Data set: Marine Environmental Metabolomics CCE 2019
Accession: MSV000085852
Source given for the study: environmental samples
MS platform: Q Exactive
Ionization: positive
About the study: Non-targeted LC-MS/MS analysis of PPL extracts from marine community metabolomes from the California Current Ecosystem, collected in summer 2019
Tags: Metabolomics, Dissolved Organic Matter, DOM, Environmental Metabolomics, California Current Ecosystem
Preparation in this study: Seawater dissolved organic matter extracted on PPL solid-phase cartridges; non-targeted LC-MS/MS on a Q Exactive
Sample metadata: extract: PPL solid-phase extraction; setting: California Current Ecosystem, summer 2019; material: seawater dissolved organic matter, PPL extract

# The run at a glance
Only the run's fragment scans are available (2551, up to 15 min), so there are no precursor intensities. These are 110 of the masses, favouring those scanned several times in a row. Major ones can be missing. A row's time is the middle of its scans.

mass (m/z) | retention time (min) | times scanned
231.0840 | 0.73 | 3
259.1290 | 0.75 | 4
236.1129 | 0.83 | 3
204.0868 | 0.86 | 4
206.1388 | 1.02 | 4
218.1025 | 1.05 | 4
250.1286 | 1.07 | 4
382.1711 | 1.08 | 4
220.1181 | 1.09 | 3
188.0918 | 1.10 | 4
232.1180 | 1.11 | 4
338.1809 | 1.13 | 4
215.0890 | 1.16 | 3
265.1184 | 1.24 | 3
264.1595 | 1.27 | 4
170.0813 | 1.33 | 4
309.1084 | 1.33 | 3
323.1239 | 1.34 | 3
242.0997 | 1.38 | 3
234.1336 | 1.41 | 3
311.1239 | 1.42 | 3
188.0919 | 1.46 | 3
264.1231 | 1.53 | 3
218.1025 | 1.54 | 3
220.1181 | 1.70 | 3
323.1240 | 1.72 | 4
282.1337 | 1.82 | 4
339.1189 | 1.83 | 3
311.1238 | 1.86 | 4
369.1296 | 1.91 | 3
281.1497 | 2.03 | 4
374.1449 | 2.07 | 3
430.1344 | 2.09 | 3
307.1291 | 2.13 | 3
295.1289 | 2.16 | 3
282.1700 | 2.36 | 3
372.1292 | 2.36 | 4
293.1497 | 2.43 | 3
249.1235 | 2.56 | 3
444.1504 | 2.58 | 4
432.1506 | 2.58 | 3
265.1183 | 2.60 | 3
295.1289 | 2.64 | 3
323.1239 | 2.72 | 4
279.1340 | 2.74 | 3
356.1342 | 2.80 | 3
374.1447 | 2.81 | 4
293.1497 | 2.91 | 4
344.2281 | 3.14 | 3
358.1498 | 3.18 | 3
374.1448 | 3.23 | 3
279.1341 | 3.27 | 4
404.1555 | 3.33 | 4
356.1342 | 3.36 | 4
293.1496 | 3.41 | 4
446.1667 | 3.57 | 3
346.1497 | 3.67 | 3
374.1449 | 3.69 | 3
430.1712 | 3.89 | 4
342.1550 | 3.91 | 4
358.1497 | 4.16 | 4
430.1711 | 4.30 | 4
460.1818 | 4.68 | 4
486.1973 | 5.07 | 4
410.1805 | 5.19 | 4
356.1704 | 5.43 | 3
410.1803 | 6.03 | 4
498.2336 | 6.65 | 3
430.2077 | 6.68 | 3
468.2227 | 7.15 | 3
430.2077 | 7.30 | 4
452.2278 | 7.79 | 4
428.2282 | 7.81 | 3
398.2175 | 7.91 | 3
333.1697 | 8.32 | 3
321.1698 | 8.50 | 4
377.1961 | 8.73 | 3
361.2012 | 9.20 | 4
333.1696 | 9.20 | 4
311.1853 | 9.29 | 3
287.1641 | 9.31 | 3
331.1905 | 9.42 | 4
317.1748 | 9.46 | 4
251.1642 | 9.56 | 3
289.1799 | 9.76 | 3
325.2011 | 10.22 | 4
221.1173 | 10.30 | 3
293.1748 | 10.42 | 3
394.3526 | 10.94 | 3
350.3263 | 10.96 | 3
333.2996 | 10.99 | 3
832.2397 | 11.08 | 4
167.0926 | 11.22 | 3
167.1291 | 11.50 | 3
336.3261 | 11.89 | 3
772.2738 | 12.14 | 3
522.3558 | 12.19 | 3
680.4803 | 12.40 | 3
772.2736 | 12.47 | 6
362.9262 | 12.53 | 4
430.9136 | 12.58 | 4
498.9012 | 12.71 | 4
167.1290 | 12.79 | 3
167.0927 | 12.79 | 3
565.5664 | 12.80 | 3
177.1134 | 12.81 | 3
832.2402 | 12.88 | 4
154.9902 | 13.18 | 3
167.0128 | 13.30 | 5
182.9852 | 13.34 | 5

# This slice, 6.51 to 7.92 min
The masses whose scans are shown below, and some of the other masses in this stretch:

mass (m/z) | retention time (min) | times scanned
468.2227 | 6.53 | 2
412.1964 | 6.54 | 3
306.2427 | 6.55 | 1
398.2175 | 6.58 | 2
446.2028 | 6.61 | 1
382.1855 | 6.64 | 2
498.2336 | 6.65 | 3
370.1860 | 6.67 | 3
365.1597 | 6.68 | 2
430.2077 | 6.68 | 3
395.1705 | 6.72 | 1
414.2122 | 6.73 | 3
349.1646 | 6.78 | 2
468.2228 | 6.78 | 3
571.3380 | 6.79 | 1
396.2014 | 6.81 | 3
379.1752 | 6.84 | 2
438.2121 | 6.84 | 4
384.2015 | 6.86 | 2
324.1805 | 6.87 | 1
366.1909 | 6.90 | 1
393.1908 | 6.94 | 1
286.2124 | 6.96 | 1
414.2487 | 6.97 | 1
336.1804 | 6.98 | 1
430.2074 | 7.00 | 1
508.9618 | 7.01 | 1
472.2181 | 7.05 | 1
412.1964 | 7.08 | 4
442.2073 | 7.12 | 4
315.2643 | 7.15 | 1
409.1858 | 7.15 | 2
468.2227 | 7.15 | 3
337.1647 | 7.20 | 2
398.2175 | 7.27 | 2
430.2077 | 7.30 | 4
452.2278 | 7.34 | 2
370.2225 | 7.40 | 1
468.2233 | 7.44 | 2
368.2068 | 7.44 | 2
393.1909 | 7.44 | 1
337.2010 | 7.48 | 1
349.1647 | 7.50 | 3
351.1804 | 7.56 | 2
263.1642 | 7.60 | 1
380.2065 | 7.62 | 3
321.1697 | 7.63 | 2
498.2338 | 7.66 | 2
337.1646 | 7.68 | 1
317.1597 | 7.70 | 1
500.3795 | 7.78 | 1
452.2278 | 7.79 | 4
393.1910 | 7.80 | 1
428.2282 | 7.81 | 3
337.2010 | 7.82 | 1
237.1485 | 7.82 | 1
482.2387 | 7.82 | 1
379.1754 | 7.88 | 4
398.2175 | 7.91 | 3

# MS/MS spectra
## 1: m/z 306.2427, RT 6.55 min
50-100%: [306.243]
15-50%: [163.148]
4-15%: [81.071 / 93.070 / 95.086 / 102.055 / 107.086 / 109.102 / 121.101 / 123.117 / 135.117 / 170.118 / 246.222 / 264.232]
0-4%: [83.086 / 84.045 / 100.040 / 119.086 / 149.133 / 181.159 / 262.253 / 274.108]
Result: The ion is C19H32NO2+. Estimated probability 0.99.
Peaks:
m/z 81.071 C6H9+
m/z 83.086 C6H11+
m/z 84.045 C4H6NO+
m/z 93.070 C7H9+
m/z 95.086 C7H11+
m/z 100.040 C4H6NO2+
m/z 102.055 C4H8NO2+
m/z 107.086 C8H11+
m/z 109.102 C8H13+
m/z 119.086 C9H11+
m/z 121.101 C9H13+
m/z 123.117 C9H15+
m/z 135.117 C10H15+
m/z 149.133 C11H17+
m/z 163.148 C12H19+
m/z 170.118 C9H16NO2+
m/z 181.159 C12H21O+
m/z 246.222 C17H28N+ loss of C2H4O2
m/z 262.253 C18H32N+ loss of CO2
m/z 264.232 C17H30NO+ loss of C2H2O
m/z 306.243 C19H32NO2+ precursor

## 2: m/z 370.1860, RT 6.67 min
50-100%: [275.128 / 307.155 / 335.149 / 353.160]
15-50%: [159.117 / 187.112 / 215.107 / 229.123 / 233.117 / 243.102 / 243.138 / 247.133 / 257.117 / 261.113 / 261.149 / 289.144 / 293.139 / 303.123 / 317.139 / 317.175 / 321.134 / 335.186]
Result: Likely formula C18H24O7 ([M+NH4]+, ion C18H28NO7+). Estimated probability 0.97.
Peaks:
m/z 159.117 C12H15+
m/z 187.112 C13H15O+
m/z 229.123 C15H17O2+
m/z 233.117 C14H17O3+
m/z 243.102 C15H15O3+
m/z 243.138 C16H19O2+
m/z 247.133 C15H19O3+
m/z 261.113 C15H17O4+
m/z 261.149 C16H21O3+
m/z 275.128 C16H19O4+
m/z 289.144 C17H21O4+
m/z 293.139 C16H21O5+ loss of C2H7NO2
m/z 303.123 C17H19O5+
m/z 307.155 C17H23O5+ loss of CH5NO2
m/z 317.139 C18H21O5+ loss of 2 H2O + NH3
m/z 321.134 C17H21O6+
m/z 335.149 C18H23O6+ loss of H2O + NH3
m/z 353.160 C18H25O7+ loss of NH3

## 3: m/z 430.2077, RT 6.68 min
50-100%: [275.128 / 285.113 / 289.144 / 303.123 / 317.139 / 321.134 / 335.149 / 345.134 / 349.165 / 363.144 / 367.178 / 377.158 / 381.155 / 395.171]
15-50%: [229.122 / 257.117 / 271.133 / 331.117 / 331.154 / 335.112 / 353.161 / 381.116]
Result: Likely formula C20H28O9 ([M+NH4]+, ion C20H32NO9+). Estimated probability 0.96.
Peaks:
m/z 229.122 C15H17O2+
m/z 271.133 C17H19O3+
m/z 285.113 C17H17O4+
m/z 289.144 C17H21O4+
m/z 303.123 C17H19O5+
m/z 317.139 C18H21O5+
m/z 321.134 C17H21O6+
m/z 331.154 C19H23O5+
m/z 335.149 C18H23O6+
m/z 345.134 C19H21O6+
m/z 349.165 C19H25O6+
m/z 353.161 C18H25O7+ loss of C2H7NO2
m/z 363.144 C19H23O7+
m/z 367.178 C19H27O7+ loss of CH5NO2
m/z 381.155 C19H25O8+
m/z 395.171 C20H27O8+ loss of H2O + NH3

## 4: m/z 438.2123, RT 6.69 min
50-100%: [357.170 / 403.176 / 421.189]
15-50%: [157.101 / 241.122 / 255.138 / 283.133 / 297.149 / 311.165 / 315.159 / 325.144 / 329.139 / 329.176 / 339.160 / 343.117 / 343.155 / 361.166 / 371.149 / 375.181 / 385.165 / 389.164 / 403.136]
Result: Likely formula C22H28O8 ([M+NH4]+, ion C22H32NO8+). Estimated probability 0.96.
Peaks:
m/z 157.101 C12H13+
m/z 241.122 C16H17O2+
m/z 255.138 C17H19O2+
m/z 297.149 C19H21O3+
m/z 311.165 C20H23O3+
m/z 315.159 C19H23O4+
m/z 325.144 C20H21O4+
m/z 329.139 C19H21O5+
m/z 329.176 C20H25O4+
m/z 339.160 C21H23O4+
m/z 343.155 C20H23O5+
m/z 357.170 C21H25O5+
m/z 361.166 C20H25O6+ loss of C2H7NO2
m/z 371.149 C21H23O6+
m/z 375.181 C21H27O6+ loss of CH5NO2
m/z 385.165 C22H25O6+ loss of 2 H2O + NH3
m/z 403.176 C22H27O7+ loss of H2O + NH3

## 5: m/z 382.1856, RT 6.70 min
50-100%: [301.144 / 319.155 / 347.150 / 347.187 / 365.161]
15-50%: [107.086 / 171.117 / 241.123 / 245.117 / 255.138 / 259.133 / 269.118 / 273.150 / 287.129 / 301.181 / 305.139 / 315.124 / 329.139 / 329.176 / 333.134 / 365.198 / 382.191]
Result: Likely formula C19H24O7 ([M+NH4]+, ion C19H28NO7+). Estimated probability 0.93.
Peaks:
m/z 107.086 C8H11+
m/z 171.117 C13H15+
m/z 241.123 C16H17O2+
m/z 245.117 C15H17O3+
m/z 259.133 C16H19O3+
m/z 269.118 C17H17O3+
m/z 273.150 C17H21O3+
m/z 287.129 C17H19O4+
m/z 301.144 C18H21O4+
m/z 305.139 C17H21O5+ loss of C2H7NO2
m/z 315.124 C18H19O5+
m/z 319.155 C18H23O5+ loss of CH5NO2
m/z 329.139 C19H21O5+ loss of 2 H2O + NH3
m/z 333.134 C18H21O6+
m/z 347.150 C19H23O6+ loss of H2O + NH3
m/z 365.161 C19H25O7+ loss of NH3
m/z 382.191 C19H28NO7+ precursor

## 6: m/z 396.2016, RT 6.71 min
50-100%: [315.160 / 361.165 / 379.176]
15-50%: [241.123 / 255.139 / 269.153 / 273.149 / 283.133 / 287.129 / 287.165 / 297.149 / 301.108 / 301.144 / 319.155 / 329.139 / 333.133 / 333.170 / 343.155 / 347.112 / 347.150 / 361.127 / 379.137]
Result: Likely formula C20H26O7 ([M+NH4]+, ion C20H30NO7+). Estimated probability 0.97.
Peaks:
m/z 255.139 C17H19O2+
m/z 273.149 C17H21O3+
m/z 283.133 C18H19O3+
m/z 287.129 C17H19O4+
m/z 287.165 C18H23O3+
m/z 297.149 C19H21O3+
m/z 301.108 C17H17O5+
m/z 301.144 C18H21O4+
m/z 315.160 C19H23O4+
m/z 319.155 C18H23O5+ loss of C2H7NO2
m/z 329.139 C19H21O5+
m/z 333.133 C18H21O6+
m/z 333.170 C19H25O5+ loss of CH5NO2
m/z 343.155 C20H23O5+ loss of 2 H2O + NH3
m/z 347.150 C19H23O6+
m/z 361.165 C20H25O6+ loss of H2O + NH3
m/z 379.176 C20H27O7+ loss of NH3

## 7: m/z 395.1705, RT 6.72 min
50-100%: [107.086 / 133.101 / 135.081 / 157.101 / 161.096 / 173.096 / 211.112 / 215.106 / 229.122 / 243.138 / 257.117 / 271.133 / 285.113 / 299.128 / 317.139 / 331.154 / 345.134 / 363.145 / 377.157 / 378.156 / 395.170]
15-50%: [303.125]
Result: Appears at about the same time as scan 3, and together they fit one molecule, C20H28O9, as [M+NH4]+ there and [M+H-H2O]+ here. That would make the ion C20H27O8+.
Peaks:
m/z 107.086 C8H11+
m/z 133.101 C10H13+
m/z 135.081 C9H11O+
m/z 157.101 C12H13+
m/z 161.096 C11H13O+
m/z 173.096 C12H13O+
m/z 211.112 C15H15O+
m/z 229.122 C15H17O2+
m/z 271.133 C17H19O3+
m/z 285.113 C17H17O4+
m/z 303.125 C17H19O5+ loss of C3H8O3
m/z 317.139 C18H21O5+ loss of C2H6O3
m/z 345.134 C19H21O6+
m/z 363.145 C19H23O7+ loss of CH4O
m/z 395.170 C20H27O8+ precursor

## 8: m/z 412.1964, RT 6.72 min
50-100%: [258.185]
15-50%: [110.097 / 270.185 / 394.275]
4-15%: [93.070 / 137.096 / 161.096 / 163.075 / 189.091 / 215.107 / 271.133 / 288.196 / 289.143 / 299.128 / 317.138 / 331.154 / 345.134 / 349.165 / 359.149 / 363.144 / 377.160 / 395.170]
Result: The ion is C20H30NO8+. Estimated probability 1.00.
Peaks:
m/z 93.070 C7H9+
m/z 137.096 C9H13O+
m/z 161.096 C11H13O+
m/z 163.075 C10H11O2+
m/z 189.091 C12H13O2+
m/z 215.107 C14H15O2+
m/z 258.185 C17H24NO+
m/z 271.133 C17H19O3+
m/z 345.134 C19H21O6+
m/z 377.160 C20H25O7+ loss of H2O + NH3

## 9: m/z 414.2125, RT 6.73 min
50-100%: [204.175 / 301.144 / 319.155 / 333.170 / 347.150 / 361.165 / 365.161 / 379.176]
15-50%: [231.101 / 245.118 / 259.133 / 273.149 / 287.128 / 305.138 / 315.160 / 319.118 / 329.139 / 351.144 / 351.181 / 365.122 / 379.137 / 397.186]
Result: The ion is C20H32NO8+. Estimated probability 1.00.
Peaks:
m/z 204.175 C14H22N+
m/z 273.149 C17H21O3+
m/z 287.128 C17H19O4+
m/z 301.144 C18H21O4+
m/z 315.160 C19H23O4+
m/z 319.155 C18H23O5+
m/z 329.139 C19H21O5+
m/z 333.170 C19H25O5+
m/z 347.150 C19H23O6+
m/z 351.181 C19H27O6+ loss of CH5NO2
m/z 365.161 C19H25O7+
m/z 379.176 C20H27O7+ loss of H2O + NH3
m/z 397.186 C20H29O8+ loss of NH3

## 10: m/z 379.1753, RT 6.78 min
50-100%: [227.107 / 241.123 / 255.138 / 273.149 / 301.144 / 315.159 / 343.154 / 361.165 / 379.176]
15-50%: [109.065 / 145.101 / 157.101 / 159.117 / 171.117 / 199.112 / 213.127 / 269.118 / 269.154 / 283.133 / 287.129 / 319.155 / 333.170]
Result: The ion is C20H27O7+. Estimated probability 1.00.
Peaks:
m/z 109.065 C7H9O+
m/z 145.101 C11H13+
m/z 157.101 C12H13+
m/z 159.117 C12H15+
m/z 171.117 C13H15+
m/z 199.112 C14H15O+
m/z 213.127 C15H17O+
m/z 227.107 C15H15O2+
m/z 241.123 C16H17O2+
m/z 255.138 C17H19O2+
m/z 269.118 C17H17O3+
m/z 269.154 C18H21O2+
m/z 287.129 C17H19O4+ loss of C3H8O3
m/z 301.144 C18H21O4+ loss of C2H6O3
m/z 315.159 C19H23O4+ loss of CH2O2 + H2O
m/z 319.155 C18H23O5+ loss of C2H4O2
m/z 333.170 C19H25O5+ loss of CH2O2
m/z 343.154 C20H23O5+ loss of 2 H2O
m/z 361.165 C20H25O6+ loss of H2O
m/z 379.176 C20H27O7+ precursor

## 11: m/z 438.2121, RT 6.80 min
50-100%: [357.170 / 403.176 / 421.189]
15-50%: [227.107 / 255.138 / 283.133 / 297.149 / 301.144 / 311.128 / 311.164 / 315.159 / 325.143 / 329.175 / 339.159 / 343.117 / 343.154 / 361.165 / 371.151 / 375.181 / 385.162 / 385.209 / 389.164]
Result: Likely formula C22H28O8 ([M+NH4]+, ion C22H32NO8+). Estimated probability 0.96.
Peaks:
m/z 227.107 C15H15O2+
m/z 255.138 C17H19O2+
m/z 297.149 C19H21O3+
m/z 329.175 C20H25O4+
m/z 343.154 C20H23O5+
m/z 357.170 C21H25O5+
m/z 371.151 C21H23O6+
m/z 375.181 C21H27O6+ loss of CH5NO2
m/z 403.176 C22H27O7+ loss of H2O + NH3

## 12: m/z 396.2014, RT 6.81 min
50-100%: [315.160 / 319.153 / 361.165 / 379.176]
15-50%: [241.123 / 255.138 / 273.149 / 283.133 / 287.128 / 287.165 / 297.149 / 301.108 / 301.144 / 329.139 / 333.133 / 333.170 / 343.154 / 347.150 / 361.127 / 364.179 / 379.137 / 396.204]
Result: Likely formula C20H26O7 ([M+NH4]+, ion C20H30NO7+). Estimated probability 0.97.
Peaks:
m/z 273.149 C17H21O3+
m/z 283.133 C18H19O3+
m/z 287.128 C17H19O4+
m/z 287.165 C18H23O3+
m/z 297.149 C19H21O3+
m/z 301.108 C17H17O5+
m/z 301.144 C18H21O4+
m/z 315.160 C19H23O4+
m/z 329.139 C19H21O5+
m/z 333.170 C19H25O5+ loss of CH5NO2
m/z 343.154 C20H23O5+ loss of 2 H2O + NH3
m/z 347.150 C19H23O6+
m/z 361.165 C20H25O6+ loss of H2O + NH3
m/z 379.176 C20H27O7+ loss of NH3
m/z 396.204 C20H30NO7+ precursor

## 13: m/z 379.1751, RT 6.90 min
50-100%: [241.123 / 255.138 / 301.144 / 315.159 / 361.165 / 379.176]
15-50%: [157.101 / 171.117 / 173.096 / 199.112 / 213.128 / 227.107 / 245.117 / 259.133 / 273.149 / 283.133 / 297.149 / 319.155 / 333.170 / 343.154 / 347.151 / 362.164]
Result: The ion is C20H27O7+. Estimated probability 1.00.
Peaks:
m/z 157.101 C12H13+
m/z 171.117 C13H15+
m/z 173.096 C12H13O+
m/z 199.112 C14H15O+
m/z 213.128 C15H17O+
m/z 227.107 C15H15O2+
m/z 241.123 C16H17O2+
m/z 255.138 C17H19O2+
m/z 259.133 C16H19O3+
m/z 273.149 C17H21O3+
m/z 283.133 C18H19O3+
m/z 297.149 C19H21O3+
m/z 301.144 C18H21O4+ loss of C2H6O3
m/z 315.159 C19H23O4+ loss of CH2O2 + H2O
m/z 319.155 C18H23O5+ loss of C2H4O2
m/z 333.170 C19H25O5+ loss of CH2O2
m/z 343.154 C20H23O5+ loss of 2 H2O
m/z 347.151 C19H23O6+ loss of CH4O
m/z 361.165 C20H25O6+ loss of H2O
m/z 379.176 C20H27O7+ precursor

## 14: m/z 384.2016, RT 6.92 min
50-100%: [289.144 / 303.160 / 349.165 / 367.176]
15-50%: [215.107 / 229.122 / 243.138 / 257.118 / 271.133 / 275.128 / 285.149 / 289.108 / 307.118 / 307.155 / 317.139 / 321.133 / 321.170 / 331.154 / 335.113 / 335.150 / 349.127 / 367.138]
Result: Likely formula C19H26O7 ([M+NH4]+, ion C19H30NO7+). Estimated probability 0.97.
Peaks:
m/z 257.118 C16H17O3+
m/z 271.133 C17H19O3+
m/z 275.128 C16H19O4+
m/z 285.149 C18H21O3+
m/z 289.108 C16H17O5+
m/z 289.144 C17H21O4+
m/z 303.160 C18H23O4+
m/z 307.155 C17H23O5+ loss of C2H7NO2
m/z 317.139 C18H21O5+
m/z 321.170 C18H25O5+ loss of CH5NO2
m/z 331.154 C19H23O5+ loss of 2 H2O + NH3
m/z 335.150 C18H23O6+
m/z 349.165 C19H25O6+ loss of H2O + NH3
m/z 367.176 C19H27O7+ loss of NH3

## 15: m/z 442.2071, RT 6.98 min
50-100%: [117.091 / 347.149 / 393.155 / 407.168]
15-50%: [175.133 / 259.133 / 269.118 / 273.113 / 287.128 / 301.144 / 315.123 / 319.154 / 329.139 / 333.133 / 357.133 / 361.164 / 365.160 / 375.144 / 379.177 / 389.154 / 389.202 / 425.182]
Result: Likely formula C21H28O9 ([M+NH4]+, ion C21H32NO9+). Estimated probability 0.96.
Peaks:
m/z 117.091 C6H13O2+
m/z 175.133 C9H19O3+
m/z 259.133 C16H19O3+
m/z 301.144 C18H21O4+
m/z 319.154 C18H23O5+
m/z 329.139 C19H21O5+
m/z 365.160 C19H25O7+ loss of C2H7NO2
m/z 379.177 C20H27O7+ loss of CH5NO2
m/z 393.155 C20H25O8+
m/z 425.182 C21H29O9+ loss of NH3

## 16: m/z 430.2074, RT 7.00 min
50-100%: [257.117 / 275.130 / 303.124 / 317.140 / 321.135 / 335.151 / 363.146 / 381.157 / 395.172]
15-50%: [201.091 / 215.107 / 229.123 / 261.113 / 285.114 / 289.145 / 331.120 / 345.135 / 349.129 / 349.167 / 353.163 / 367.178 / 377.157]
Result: The ion is C20H32NO9+. Estimated probability 1.00.
Peaks:
m/z 201.091 C13H13O2+
m/z 215.107 C14H15O2+
m/z 229.123 C15H17O2+
m/z 285.114 C17H17O4+
m/z 289.145 C17H21O4+
m/z 303.124 C17H19O5+
m/z 317.140 C18H21O5+
m/z 321.135 C17H21O6+
m/z 331.120 C18H19O6+
m/z 335.151 C18H23O6+
m/z 345.135 C19H21O6+
m/z 349.129 C18H21O7+
m/z 349.167 C19H25O6+
m/z 363.146 C19H23O7+
m/z 381.157 C19H25O8+
m/z 395.172 C20H27O8+ loss of H2O + NH3

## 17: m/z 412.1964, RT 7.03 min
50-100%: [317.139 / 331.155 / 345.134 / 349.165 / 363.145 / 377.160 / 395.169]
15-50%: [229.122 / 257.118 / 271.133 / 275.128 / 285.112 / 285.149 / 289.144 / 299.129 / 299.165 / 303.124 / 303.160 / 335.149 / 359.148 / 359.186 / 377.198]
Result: Likely formula C20H26O8 ([M+NH4]+, ion C20H30NO8+). Estimated probability 0.98.
Peaks:
m/z 271.133 C17H19O3+
m/z 275.128 C16H19O4+
m/z 285.112 C17H17O4+
m/z 285.149 C18H21O3+
m/z 289.144 C17H21O4+
m/z 299.129 C18H19O4+
m/z 299.165 C19H23O3+
m/z 303.124 C17H19O5+
m/z 303.160 C18H23O4+
m/z 317.139 C18H21O5+
m/z 331.155 C19H23O5+
m/z 335.149 C18H23O6+ loss of C2H7NO2
m/z 345.134 C19H21O6+
m/z 349.165 C19H25O6+ loss of CH5NO2
m/z 363.145 C19H23O7+
m/z 377.160 C20H25O7+ loss of H2O + NH3

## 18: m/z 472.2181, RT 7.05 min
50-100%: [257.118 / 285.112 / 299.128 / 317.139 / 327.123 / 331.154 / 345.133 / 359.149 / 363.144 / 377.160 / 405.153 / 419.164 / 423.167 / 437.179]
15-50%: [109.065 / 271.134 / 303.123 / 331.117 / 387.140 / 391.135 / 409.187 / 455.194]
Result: Likely formula C22H30O10 ([M+NH4]+, ion C22H34NO10+). Estimated probability 0.95.
Peaks:
m/z 109.065 C7H9O+
m/z 257.118 C16H17O3+
m/z 327.123 C19H19O5+
m/z 331.154 C19H23O5+
m/z 363.144 C19H23O7+
m/z 377.160 C20H25O7+
m/z 409.187 C21H29O8+ loss of CH5NO2
m/z 423.167 C21H27O9+
m/z 455.194 C22H31O10+ loss of NH3

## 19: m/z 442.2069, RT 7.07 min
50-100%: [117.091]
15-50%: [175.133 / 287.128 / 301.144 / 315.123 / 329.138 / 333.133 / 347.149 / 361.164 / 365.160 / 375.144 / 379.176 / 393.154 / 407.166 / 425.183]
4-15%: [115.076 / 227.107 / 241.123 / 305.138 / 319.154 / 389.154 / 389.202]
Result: Likely formula C21H28O9 ([M+NH4]+, ion C21H32NO9+). Estimated probability 0.90.
Peaks:
m/z 115.076 C6H11O2+
m/z 117.091 C6H13O2+
m/z 175.133 C9H19O3+
m/z 227.107 C15H15O2+
m/z 241.123 C16H17O2+
m/z 301.144 C18H21O4+
m/z 319.154 C18H23O5+
m/z 347.149 C19H23O6+
m/z 365.160 C19H25O7+ loss of C2H7NO2
m/z 379.176 C20H27O7+ loss of CH5NO2
m/z 425.183 C21H29O9+ loss of NH3

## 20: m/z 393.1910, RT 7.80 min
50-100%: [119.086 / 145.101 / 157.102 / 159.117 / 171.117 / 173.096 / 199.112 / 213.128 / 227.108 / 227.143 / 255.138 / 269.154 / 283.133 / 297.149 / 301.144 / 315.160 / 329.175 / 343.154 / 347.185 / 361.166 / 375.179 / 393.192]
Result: Likely formula C21H28O7 ([M+H]+, ion C21H29O7+). Estimated probability 0.76.
Peaks:
m/z 119.086 C9H11+
m/z 145.101 C11H13+
m/z 157.102 C12H13+
m/z 159.117 C12H15+
m/z 171.117 C13H15+
m/z 173.096 C12H13O+
m/z 199.112 C14H15O+
m/z 213.128 C15H17O+
m/z 227.108 C15H15O2+
m/z 269.154 C18H21O2+
m/z 297.149 C19H21O3+
m/z 301.144 C18H21O4+ loss of C3H8O3
m/z 315.160 C19H23O4+ loss of C2H6O3
m/z 329.175 C20H25O4+ loss of CH2O2 + H2O
m/z 343.154 C20H23O5+
m/z 361.166 C20H25O6+ loss of CH4O
m/z 393.192 C21H29O7+ precursor

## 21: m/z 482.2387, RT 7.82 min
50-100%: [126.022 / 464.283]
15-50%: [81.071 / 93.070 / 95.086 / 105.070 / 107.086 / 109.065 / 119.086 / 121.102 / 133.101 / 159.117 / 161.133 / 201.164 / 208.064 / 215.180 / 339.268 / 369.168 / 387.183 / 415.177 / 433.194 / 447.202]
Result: Likely formula C24H32O9 ([M+NH4]+, ion C24H36NO9+). This scan alone may not settle the call. Estimated probability 0.90.
Peaks:
m/z 81.071 C6H9+
m/z 93.070 C7H9+
m/z 95.086 C7H11+
m/z 105.070 C8H9+
m/z 107.086 C8H11+
m/z 109.065 C7H9O+
m/z 119.086 C9H11+
m/z 121.102 C9H13+
m/z 133.101 C10H13+
m/z 159.117 C12H15+
m/z 161.133 C12H17+
m/z 201.164 C15H21+
m/z 215.180 C16H23+
m/z 387.183 C22H27O6+
m/z 415.177 C23H27O7+
m/z 447.202 C24H31O8+ loss of H2O + NH3

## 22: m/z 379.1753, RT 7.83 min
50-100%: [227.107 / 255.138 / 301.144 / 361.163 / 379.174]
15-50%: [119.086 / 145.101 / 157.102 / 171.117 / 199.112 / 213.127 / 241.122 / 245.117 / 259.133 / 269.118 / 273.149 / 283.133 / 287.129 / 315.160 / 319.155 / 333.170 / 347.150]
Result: Likely formula C20H26O7 ([M+H]+, ion C20H27O7+). Estimated probability 0.88.
Peaks:
m/z 119.086 C9H11+
m/z 145.101 C11H13+
m/z 157.102 C12H13+
m/z 171.117 C13H15+
m/z 199.112 C14H15O+
m/z 227.107 C15H15O2+
m/z 241.122 C16H17O2+
m/z 255.138 C17H19O2+
m/z 259.133 C16H19O3+
m/z 269.118 C17H17O3+
m/z 273.149 C17H21O3+
m/z 283.133 C18H19O3+
m/z 287.129 C17H19O4+ loss of C3H8O3
m/z 301.144 C18H21O4+ loss of C2H6O3
m/z 315.160 C19H23O4+ loss of CH2O2 + H2O
m/z 319.155 C18H23O5+ loss of C2H4O2
m/z 333.170 C19H25O5+ loss of CH2O2
m/z 347.150 C19H23O6+ loss of CH4O
m/z 379.174 C20H27O7+ precursor

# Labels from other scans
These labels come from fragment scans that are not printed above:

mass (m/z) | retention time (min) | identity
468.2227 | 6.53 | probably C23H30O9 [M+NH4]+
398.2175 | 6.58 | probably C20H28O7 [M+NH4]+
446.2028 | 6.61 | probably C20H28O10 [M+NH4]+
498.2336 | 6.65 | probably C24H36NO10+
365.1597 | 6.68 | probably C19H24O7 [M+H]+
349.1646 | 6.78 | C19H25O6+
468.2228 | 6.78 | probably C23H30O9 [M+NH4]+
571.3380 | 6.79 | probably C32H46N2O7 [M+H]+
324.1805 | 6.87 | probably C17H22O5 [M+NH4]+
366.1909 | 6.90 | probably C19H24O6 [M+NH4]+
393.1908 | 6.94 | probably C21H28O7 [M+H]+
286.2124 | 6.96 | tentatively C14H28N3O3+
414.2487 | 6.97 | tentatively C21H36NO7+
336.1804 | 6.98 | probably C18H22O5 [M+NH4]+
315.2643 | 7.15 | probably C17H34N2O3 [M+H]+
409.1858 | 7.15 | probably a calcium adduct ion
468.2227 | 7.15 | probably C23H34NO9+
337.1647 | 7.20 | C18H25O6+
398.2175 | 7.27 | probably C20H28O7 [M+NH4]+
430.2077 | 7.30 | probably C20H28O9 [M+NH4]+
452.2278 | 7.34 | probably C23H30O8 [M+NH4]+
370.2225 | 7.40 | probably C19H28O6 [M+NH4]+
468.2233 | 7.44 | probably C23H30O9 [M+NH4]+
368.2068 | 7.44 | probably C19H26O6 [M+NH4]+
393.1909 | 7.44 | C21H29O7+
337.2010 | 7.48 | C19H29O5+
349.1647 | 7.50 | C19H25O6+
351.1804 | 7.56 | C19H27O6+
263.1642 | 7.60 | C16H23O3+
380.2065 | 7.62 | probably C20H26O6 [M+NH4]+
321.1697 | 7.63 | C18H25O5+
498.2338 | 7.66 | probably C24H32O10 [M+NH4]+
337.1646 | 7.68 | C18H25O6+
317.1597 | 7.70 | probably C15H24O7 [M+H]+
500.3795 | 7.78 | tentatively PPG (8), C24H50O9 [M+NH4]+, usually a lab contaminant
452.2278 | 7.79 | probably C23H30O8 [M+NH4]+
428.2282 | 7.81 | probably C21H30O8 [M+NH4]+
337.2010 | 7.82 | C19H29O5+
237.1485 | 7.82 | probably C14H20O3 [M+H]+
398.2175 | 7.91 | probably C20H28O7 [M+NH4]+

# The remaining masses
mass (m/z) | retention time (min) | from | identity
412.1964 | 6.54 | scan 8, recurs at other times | C20H30NO8+ (perhaps background, or a peak's tail)
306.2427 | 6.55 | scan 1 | C19H32NO2+
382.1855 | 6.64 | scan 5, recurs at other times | probably C19H24O7 [M+NH4]+ (perhaps background, or a peak's tail)
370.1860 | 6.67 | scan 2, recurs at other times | probably C18H24O7 [M+NH4]+ (perhaps background, or a peak's tail)
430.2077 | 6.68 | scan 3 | probably C20H28O9 [M+NH4]+
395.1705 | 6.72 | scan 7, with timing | probably [M+H-H2O]+ of the molecule that gives 430.2077 (C20H28O9)
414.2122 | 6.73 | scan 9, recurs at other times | C20H32NO8+ (perhaps background, or a peak's tail)
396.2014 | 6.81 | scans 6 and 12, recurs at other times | probably C20H26O7 [M+NH4]+ (perhaps background, or a peak's tail)
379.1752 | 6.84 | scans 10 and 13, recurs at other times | C20H27O7+ (perhaps background, or a peak's tail)
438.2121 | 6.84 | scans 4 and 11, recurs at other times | probably C22H28O8 [M+NH4]+ (perhaps background, or a peak's tail)
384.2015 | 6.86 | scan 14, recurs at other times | probably C19H26O7 [M+NH4]+ (perhaps background, or a peak's tail)
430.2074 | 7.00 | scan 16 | C20H32NO9+
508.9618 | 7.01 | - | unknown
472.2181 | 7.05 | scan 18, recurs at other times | probably C22H30O10 [M+NH4]+ (perhaps background, or a peak's tail)
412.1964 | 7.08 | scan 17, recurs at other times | probably C20H26O8 [M+NH4]+ (perhaps background, or a peak's tail)
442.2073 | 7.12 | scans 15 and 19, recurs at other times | probably C21H28O9 [M+NH4]+ (perhaps background, or a peak's tail)
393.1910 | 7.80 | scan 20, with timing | probably [M+H-H2O]+ of the molecule that gives 428.2282 (C21H30O8)
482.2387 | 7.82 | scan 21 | probably C24H32O9 [M+NH4]+
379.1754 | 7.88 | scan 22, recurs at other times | probably C20H26O7 [M+H]+ (perhaps background, or a peak's tail)

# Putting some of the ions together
- At 6.68 min, 2 masses probably come from one molecule, C20H28O9: 430.2077 [M+NH4]+ and 395.1705 [M+H-H2O]+.
- At 7.81 min, 2 masses probably come from one molecule, C21H30O8: 428.2282 [M+NH4]+ and 393.1910 [M+H-H2O]+.